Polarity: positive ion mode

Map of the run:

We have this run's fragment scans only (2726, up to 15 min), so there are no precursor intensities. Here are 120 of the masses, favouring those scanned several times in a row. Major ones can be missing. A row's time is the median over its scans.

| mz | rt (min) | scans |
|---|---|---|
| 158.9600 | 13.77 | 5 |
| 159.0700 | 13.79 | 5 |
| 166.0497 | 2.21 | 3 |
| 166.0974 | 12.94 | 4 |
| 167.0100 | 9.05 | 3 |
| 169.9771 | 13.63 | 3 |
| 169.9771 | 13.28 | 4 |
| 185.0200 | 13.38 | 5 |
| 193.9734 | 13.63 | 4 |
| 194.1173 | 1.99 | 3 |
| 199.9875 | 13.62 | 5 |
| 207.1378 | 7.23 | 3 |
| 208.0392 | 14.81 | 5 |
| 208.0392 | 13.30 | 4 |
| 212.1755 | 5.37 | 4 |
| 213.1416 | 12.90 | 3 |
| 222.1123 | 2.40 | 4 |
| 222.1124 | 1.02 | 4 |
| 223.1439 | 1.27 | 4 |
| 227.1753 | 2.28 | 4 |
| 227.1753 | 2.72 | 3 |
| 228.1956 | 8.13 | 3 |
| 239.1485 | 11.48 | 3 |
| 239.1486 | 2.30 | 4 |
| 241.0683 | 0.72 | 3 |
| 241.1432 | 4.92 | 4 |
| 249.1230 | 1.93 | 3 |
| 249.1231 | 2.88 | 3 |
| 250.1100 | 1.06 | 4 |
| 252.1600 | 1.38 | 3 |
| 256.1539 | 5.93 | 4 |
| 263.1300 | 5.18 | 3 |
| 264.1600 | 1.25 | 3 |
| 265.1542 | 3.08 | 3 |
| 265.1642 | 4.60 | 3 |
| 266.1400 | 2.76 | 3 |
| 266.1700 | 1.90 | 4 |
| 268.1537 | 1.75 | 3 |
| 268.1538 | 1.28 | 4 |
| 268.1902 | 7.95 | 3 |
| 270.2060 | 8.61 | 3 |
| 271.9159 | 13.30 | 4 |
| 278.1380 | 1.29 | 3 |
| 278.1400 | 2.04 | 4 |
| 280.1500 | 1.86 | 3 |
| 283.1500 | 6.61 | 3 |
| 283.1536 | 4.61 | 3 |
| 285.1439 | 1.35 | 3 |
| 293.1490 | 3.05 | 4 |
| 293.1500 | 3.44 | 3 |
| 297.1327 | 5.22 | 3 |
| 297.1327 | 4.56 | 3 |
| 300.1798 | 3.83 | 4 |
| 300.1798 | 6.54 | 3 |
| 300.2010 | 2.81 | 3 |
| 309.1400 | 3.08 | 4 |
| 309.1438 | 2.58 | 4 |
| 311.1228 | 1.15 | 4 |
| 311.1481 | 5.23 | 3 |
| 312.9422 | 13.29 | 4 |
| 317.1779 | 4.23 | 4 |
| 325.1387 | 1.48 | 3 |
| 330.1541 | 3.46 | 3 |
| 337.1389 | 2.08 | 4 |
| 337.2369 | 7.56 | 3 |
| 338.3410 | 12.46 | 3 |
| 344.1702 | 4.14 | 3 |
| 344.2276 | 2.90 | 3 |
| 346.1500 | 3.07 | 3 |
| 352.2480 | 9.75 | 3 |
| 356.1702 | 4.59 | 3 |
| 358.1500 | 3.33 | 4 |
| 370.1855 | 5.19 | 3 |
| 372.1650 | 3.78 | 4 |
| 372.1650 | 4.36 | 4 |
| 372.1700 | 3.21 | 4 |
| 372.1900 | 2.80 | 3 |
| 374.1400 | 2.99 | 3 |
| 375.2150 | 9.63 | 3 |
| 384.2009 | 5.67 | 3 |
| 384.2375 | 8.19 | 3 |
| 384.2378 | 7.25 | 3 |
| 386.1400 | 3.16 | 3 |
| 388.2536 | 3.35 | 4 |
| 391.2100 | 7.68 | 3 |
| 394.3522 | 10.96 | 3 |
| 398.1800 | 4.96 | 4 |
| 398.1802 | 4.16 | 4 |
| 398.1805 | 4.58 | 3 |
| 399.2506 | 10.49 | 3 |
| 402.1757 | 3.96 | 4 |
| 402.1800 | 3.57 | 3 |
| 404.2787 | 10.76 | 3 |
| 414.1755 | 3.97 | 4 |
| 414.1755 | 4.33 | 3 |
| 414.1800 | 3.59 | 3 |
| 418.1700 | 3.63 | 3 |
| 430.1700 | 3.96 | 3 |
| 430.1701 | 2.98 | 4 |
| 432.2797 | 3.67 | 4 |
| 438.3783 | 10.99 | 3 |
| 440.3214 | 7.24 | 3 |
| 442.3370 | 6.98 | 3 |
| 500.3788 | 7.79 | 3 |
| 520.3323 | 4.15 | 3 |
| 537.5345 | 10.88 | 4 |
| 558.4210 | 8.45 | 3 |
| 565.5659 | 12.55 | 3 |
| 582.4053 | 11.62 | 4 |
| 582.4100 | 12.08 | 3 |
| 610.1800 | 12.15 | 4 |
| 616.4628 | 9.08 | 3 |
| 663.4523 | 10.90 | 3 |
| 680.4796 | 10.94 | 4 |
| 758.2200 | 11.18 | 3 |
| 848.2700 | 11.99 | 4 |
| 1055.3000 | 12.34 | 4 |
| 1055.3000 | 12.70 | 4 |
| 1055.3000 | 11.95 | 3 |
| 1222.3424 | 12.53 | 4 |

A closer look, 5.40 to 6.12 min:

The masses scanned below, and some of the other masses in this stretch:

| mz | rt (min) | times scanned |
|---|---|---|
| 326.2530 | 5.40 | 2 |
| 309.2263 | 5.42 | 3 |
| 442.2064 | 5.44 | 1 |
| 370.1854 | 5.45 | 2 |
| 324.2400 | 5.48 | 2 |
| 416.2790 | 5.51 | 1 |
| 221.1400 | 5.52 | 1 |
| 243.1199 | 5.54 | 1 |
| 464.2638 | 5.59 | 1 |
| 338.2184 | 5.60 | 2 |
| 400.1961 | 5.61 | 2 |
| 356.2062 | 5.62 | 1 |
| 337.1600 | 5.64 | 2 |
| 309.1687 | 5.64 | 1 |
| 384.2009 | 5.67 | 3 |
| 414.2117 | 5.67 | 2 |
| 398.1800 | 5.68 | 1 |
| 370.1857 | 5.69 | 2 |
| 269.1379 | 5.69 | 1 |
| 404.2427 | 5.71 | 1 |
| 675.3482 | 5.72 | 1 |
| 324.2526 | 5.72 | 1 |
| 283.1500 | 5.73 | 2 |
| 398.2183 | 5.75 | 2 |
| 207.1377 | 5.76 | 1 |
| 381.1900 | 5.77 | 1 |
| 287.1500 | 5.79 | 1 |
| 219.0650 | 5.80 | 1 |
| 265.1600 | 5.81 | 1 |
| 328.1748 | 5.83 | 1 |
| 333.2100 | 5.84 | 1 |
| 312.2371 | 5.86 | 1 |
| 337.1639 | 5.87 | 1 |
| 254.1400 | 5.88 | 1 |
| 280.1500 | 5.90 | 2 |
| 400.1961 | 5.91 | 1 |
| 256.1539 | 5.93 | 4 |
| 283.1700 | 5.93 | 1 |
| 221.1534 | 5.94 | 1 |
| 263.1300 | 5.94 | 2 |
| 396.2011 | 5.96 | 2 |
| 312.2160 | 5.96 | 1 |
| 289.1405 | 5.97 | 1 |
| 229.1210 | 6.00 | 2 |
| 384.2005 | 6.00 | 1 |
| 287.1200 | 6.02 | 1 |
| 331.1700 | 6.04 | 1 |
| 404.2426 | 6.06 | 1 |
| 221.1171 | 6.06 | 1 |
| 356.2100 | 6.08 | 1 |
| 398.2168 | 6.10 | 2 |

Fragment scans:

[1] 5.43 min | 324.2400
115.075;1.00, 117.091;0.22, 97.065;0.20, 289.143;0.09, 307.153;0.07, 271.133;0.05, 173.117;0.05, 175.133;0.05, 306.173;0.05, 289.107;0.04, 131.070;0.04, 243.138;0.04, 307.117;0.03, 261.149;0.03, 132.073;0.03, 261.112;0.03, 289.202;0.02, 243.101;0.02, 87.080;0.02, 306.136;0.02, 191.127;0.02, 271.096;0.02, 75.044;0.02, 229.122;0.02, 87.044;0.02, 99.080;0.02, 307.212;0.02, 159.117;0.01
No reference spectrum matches. No formula scored well. Low-mass fragments fit 117.091 C6H13O2+, 115.075 C6H11O2+, 97.065 C6H9O+.

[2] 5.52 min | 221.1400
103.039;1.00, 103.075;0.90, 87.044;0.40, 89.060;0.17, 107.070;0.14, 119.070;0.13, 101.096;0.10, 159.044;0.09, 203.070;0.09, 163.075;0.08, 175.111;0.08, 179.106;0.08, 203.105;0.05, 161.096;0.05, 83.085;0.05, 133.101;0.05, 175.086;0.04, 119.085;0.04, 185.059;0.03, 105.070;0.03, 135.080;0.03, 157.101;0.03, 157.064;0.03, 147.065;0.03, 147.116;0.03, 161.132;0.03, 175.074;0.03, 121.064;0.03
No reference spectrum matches. No formula scored well. Low-mass fragments fit 119.070 C5H11O3+, 107.070 C4H11O3+, 103.075 C5H11O2+, 103.039 C4H7O3+, 101.096 C6H13O+, 89.060 C4H9O2+, 87.044 C4H7O2+, 83.085 C6H11+. Possible markers: 89.060 (polyethylene glycol unit).

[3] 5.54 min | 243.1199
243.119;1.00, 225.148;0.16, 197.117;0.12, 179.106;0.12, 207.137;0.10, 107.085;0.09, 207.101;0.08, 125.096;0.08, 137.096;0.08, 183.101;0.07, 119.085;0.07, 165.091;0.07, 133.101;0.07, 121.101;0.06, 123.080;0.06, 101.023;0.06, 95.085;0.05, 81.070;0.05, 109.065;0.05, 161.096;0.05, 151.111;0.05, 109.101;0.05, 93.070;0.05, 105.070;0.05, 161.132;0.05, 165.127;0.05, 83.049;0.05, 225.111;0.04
Ion C10H20NaO5+, likely [M+Na]+ of C10H20O5; structure open. Another ion of the same compound would help confirm this.
Peak formulas, by exact mass:
m/z 243.119 precursor
m/z 183.101 C10H15O3+
m/z 165.091 C10H13O2+
m/z 151.111 C10H15O+
m/z 137.096 C9H13O+
m/z 125.096 C8H13O+
m/z 119.085 C9H11+
m/z 109.101 C8H13+
m/z 109.065 C7H9O+
m/z 107.085 C8H11+
m/z 105.070 C8H9+
m/z 101.023 C4H5O3+
m/z 95.085 C7H11+
m/z 93.070 C7H9+
m/z 83.049 C5H7O+
m/z 81.070 C6H9+

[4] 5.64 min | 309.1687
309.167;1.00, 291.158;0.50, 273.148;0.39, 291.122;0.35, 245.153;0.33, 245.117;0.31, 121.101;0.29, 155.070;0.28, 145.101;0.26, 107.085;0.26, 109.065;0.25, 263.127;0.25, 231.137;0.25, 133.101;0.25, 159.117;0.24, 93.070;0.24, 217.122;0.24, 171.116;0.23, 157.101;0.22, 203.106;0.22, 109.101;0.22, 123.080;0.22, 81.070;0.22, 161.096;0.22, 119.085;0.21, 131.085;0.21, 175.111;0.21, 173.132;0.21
Best ion formula, uncertain: C17H25O5+.
Peak formulas, by exact mass:
m/z 309.167 precursor
m/z 291.158 C17H23O4+ (loss of H2O)
m/z 273.148 C17H21O3+ (loss of 2 H2O)
m/z 263.127 C15H19O4+ (loss of C2H6O)
m/z 245.153 C16H21O2+ (loss of CH2O2 + H2O)
m/z 245.117 C15H17O3+
m/z 231.137 C15H19O2+ (loss of C2H6O3)
m/z 217.122 C14H17O2+ (loss of C3H8O3)
m/z 203.106 C13H15O2+
m/z 175.111 C12H15O+
m/z 173.132 C13H17+
m/z 171.116 C13H15+
m/z 161.096 C11H13O+
m/z 157.101 C12H13+
m/z 155.070 C8H11O3+
m/z 131.085 C10H11+
m/z 119.085 C9H11+
m/z 109.101 C8H13+
m/z 109.065 C7H9O+
m/z 107.085 C8H11+
m/z 93.070 C7H9+
m/z 81.070 C6H9+

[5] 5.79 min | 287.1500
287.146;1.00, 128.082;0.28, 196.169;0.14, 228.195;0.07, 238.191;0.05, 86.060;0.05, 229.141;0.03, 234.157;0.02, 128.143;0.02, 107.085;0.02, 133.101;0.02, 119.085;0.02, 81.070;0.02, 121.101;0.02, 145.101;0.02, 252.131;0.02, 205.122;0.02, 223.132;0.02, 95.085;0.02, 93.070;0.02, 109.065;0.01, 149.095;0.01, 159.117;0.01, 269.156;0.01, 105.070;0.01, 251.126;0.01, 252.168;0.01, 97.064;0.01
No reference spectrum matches. No formula scored well. Low-mass fragments fit 128.143 C8H18N+, 128.082 C5H10N3O+, 119.085 C9H11+, 109.065 C7H9O+, 107.085 C8H11+, 95.085 C7H11+, 93.070 C7H9+, 86.060 C4H8NO+, 81.070 C6H9+.

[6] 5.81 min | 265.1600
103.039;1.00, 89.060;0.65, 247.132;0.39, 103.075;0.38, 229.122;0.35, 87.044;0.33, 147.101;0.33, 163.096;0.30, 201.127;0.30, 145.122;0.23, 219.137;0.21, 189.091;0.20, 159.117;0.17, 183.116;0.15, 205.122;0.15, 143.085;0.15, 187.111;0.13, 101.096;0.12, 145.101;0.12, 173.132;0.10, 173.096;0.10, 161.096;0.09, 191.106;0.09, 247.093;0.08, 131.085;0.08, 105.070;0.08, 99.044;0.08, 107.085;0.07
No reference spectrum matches. No formula scored well. Low-mass fragments fit 173.132 C13H17+, 143.085 C11H11+, 131.085 C10H11+, 107.085 C8H11+, 105.070 C8H9+, 101.096 C6H13O+.

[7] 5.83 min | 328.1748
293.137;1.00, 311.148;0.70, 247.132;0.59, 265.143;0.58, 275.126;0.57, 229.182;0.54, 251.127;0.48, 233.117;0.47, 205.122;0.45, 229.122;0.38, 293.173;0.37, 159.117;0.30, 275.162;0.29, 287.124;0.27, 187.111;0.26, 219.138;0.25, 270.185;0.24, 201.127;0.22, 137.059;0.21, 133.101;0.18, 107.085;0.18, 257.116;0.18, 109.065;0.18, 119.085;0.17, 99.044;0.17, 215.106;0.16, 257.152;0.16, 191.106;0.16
Ion C16H26NO6+, likely [M+NH4]+ of C16H22O6; structure open.
Peak formulas, by exact mass:
m/z 311.148 C16H23O6+ (loss of NH3)
m/z 275.126 C16H19O4+ (loss of 2 H2O + NH3)
m/z 265.143 C15H21O4+ (loss of CH5NO2)
m/z 257.116 C16H17O3+
m/z 251.127 C14H19O4+ (loss of C2H7NO2)
m/z 247.132 C15H19O3+
m/z 233.117 C14H17O3+
m/z 229.122 C15H17O2+
m/z 219.138 C14H19O2+
m/z 215.106 C14H15O2+
m/z 205.122 C13H17O2+
m/z 201.127 C14H17O+
m/z 191.106 C12H15O2+
m/z 187.111 C13H15O+
m/z 137.059 C8H9O2+
m/z 119.085 C9H11+
m/z 109.065 C7H9O+
m/z 107.085 C8H11+
m/z 99.044 C5H7O2+

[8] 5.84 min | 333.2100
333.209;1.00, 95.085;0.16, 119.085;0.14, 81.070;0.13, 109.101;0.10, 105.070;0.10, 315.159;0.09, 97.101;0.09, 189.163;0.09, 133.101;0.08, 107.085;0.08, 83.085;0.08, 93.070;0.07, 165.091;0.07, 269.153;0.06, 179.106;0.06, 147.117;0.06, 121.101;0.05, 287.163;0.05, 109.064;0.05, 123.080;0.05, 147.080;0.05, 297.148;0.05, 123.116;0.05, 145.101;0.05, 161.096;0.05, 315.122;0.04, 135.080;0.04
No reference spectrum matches. Candidate ion formulas, none certain: C17H33O4S+, score 0.51. The first would be C17H32O4S as [M+H]+. Under C17H33O4S+: assigned ions: 189.163 C14H21+, 179.106 C11H15O2+, 165.091 C10H13O2+, 161.096 C11H13O+, 147.117 C11H15+, 147.080 C10H11O+, 123.116 C9H15+, 119.085 C9H11+, 109.101 C8H13+, 109.064 C7H9O+, 107.085 C8H11+, 105.070 C8H9+, 97.101 C7H13+, 95.085 C7H11+, 93.070 C7H9+, 83.085 C6H11+, 81.070 C6H9+.

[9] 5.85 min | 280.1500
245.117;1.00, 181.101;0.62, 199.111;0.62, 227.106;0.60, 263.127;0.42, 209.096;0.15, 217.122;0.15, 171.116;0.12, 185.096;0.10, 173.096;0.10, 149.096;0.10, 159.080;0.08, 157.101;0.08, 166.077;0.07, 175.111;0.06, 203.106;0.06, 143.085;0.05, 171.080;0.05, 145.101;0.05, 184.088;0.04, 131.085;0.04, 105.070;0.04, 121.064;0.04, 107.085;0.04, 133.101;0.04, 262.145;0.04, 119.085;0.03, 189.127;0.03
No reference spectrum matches. No formula scored well.

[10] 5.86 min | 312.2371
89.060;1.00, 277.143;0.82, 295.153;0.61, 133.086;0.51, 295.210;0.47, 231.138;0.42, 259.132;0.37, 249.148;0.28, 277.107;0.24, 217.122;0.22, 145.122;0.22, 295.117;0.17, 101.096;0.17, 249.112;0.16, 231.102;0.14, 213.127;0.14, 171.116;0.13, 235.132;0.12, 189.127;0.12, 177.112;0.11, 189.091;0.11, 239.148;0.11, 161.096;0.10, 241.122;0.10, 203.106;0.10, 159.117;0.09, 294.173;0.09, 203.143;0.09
Ion C14H34NO6+, likely [M+NH4]+ of C14H30O6; structure open. Some main peaks are unassigned, so the spectrum may be mixed.

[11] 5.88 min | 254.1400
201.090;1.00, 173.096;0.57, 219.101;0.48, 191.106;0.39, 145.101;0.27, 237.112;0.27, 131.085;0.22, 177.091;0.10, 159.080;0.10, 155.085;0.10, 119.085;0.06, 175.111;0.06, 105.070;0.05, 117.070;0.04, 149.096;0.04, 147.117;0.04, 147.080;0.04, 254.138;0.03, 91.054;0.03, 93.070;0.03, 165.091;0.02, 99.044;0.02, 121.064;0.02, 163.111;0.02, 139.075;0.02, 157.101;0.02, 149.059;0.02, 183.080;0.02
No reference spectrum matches. No formula scored well. Low-mass fragments fit 131.085 C10H11+, 119.085 C9H11+.

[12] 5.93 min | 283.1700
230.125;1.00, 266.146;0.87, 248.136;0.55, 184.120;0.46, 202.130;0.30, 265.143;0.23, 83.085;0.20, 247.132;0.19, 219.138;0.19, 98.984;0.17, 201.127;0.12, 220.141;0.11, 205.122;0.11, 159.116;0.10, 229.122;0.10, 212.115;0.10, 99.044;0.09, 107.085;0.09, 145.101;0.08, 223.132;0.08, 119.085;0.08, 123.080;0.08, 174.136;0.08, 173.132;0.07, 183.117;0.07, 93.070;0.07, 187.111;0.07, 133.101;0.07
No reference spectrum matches. No formula scored well. Low-mass fragments fit 173.132 C13H17+, 119.085 C9H11+, 107.085 C8H11+, 99.044 C5H7O2+, 93.070 C7H9+, 83.085 C6H11+.

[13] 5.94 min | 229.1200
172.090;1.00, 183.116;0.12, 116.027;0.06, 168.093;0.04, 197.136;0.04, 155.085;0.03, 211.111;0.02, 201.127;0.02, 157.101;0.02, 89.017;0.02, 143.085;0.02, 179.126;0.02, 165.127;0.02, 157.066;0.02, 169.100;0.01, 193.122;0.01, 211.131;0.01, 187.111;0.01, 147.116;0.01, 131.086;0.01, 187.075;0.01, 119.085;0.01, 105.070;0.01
Best ion formula, uncertain: C13H18NaO2+. Another ion of the same compound would help confirm this.

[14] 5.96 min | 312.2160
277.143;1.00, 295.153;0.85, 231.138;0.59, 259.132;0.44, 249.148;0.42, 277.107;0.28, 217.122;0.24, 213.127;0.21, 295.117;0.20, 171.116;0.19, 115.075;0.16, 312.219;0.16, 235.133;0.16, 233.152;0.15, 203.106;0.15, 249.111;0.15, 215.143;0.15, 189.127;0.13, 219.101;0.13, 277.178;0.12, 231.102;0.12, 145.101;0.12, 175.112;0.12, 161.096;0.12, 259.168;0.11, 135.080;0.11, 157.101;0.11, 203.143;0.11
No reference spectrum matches. No formula scored well. Losses from the precursor: H2O + NH3 to 277.178. Low-mass fragments fit 115.075 C6H11O2+.

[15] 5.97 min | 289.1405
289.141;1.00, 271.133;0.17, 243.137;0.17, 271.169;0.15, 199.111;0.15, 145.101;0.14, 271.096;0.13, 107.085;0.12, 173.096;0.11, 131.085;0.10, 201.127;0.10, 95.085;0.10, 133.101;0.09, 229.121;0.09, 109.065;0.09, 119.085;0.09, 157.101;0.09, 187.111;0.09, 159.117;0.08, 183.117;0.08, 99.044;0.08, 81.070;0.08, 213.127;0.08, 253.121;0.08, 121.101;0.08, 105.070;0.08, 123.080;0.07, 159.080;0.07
The ion is C15H22NaO4+. Another ion of the same compound would help confirm this.
Peak formulas, by exact mass:
m/z 289.141 precursor
m/z 229.121 C15H17O2+
m/z 213.127 C15H17O+
m/z 201.127 C14H17O+
m/z 199.111 C14H15O+
m/z 187.111 C13H15O+
m/z 183.117 C14H15+
m/z 173.096 C12H13O+
m/z 159.080 C11H11O+
m/z 157.101 C12H13+
m/z 131.085 C10H11+
m/z 119.085 C9H11+
m/z 109.065 C7H9O+
m/z 107.085 C8H11+
m/z 105.070 C8H9+
m/z 99.044 C5H7O2+
m/z 95.085 C7H11+
m/z 81.070 C6H9+

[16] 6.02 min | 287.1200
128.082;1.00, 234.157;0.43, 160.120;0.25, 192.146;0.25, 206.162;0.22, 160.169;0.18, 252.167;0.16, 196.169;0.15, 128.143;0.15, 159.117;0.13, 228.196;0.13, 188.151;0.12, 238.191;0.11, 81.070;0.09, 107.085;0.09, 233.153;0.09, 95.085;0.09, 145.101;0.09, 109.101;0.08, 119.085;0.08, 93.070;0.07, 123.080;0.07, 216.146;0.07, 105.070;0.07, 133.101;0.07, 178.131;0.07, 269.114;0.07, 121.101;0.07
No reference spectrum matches. No formula scored well. Low-mass fragments fit 119.085 C9H11+, 109.101 C8H13+, 107.085 C8H11+, 105.070 C8H9+, 95.085 C7H11+, 93.070 C7H9+, 81.070 C6H9+.

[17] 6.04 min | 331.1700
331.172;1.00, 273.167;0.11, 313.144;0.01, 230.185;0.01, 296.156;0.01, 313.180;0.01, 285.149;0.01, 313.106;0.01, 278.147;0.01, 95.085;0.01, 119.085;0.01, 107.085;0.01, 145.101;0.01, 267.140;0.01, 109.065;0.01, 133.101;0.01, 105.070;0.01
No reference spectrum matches. No formula scored well. Low-mass fragments fit 119.085 C9H11+, 107.085 C8H11+, 95.085 C7H11+.

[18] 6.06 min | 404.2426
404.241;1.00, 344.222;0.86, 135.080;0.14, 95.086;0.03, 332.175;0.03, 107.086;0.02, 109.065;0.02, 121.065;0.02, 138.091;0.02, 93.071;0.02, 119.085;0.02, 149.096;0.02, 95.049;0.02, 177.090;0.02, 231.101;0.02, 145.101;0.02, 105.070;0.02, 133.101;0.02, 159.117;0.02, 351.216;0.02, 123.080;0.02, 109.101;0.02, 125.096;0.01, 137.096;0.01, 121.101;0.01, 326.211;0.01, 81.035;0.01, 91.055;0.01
Ion C23H34NO5+, likely [M+H]+ of C23H33NO5; structure open.
Peak formulas, by exact mass:
m/z 404.241 precursor
m/z 344.222 C21H30NO3+ (loss of C2H4O2)

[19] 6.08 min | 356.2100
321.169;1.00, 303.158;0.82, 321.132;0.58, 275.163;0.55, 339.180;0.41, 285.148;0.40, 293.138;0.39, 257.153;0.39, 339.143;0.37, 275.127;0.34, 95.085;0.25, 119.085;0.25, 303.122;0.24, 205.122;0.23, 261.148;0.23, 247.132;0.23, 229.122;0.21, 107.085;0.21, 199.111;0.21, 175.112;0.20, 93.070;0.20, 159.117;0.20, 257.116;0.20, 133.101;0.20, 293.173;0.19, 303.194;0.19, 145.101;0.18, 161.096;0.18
Likely calcium adduct ion: CaC17H34NO4+.

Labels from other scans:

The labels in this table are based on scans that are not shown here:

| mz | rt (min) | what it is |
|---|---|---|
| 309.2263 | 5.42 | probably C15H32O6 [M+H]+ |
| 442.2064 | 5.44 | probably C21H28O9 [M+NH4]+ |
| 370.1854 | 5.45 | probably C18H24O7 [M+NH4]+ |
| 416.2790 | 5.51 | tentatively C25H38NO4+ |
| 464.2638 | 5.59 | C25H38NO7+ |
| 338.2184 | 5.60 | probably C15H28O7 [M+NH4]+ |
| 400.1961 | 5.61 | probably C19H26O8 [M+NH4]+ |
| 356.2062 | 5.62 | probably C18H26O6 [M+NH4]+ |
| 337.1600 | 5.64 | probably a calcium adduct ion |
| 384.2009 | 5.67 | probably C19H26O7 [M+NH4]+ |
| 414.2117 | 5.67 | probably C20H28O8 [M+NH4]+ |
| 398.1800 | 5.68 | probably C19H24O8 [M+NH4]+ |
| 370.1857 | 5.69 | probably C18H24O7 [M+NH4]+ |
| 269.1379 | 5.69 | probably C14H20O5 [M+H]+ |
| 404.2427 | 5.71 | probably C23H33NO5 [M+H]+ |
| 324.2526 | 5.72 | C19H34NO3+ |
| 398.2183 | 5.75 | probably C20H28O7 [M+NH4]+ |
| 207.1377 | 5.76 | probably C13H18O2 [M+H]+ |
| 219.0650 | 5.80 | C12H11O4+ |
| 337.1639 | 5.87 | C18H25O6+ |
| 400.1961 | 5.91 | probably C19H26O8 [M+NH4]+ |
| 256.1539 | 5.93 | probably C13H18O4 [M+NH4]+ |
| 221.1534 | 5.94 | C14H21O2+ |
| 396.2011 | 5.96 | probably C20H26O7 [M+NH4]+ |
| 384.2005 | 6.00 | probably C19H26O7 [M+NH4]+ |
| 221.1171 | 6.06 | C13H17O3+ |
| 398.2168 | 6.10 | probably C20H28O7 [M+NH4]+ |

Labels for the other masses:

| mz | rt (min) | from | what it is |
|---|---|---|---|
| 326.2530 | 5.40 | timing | probably [M+NH4]+ of the molecule that gives 309.2263 (C15H32O6) |
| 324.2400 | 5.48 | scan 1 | unknown |
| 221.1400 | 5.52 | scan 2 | unknown |
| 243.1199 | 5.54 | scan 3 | probably C10H20O5 [M+Na]+ |
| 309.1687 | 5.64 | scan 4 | tentatively C17H25O5+ |
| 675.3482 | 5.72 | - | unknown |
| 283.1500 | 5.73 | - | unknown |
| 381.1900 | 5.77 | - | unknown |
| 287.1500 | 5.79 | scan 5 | unknown |
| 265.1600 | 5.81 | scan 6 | unknown |
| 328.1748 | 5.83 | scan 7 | probably C16H22O6 [M+NH4]+ |
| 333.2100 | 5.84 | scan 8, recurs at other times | unknown (perhaps background, or a peak's tail) |
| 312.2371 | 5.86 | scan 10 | probably C14H30O6 [M+NH4]+ (the spectrum may be mixed) |
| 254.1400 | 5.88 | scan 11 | unknown |
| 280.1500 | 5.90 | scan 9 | unknown |
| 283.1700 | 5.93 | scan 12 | unknown |
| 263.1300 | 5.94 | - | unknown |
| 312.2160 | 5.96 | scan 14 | unknown |
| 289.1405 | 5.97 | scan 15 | probably C15H22NaO4+ |
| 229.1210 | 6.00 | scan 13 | tentatively C13H18NaO2+ |
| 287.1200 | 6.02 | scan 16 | unknown |
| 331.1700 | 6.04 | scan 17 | unknown |
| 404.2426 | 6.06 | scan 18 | probably C23H33NO5 [M+H]+ |
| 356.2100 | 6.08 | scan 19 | probably a calcium adduct ion |

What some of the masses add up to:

- At 5.42 min, 2 masses probably come from one molecule, C15H32O6: 309.2263 [M+H]+ and 326.2530 [M+NH4]+.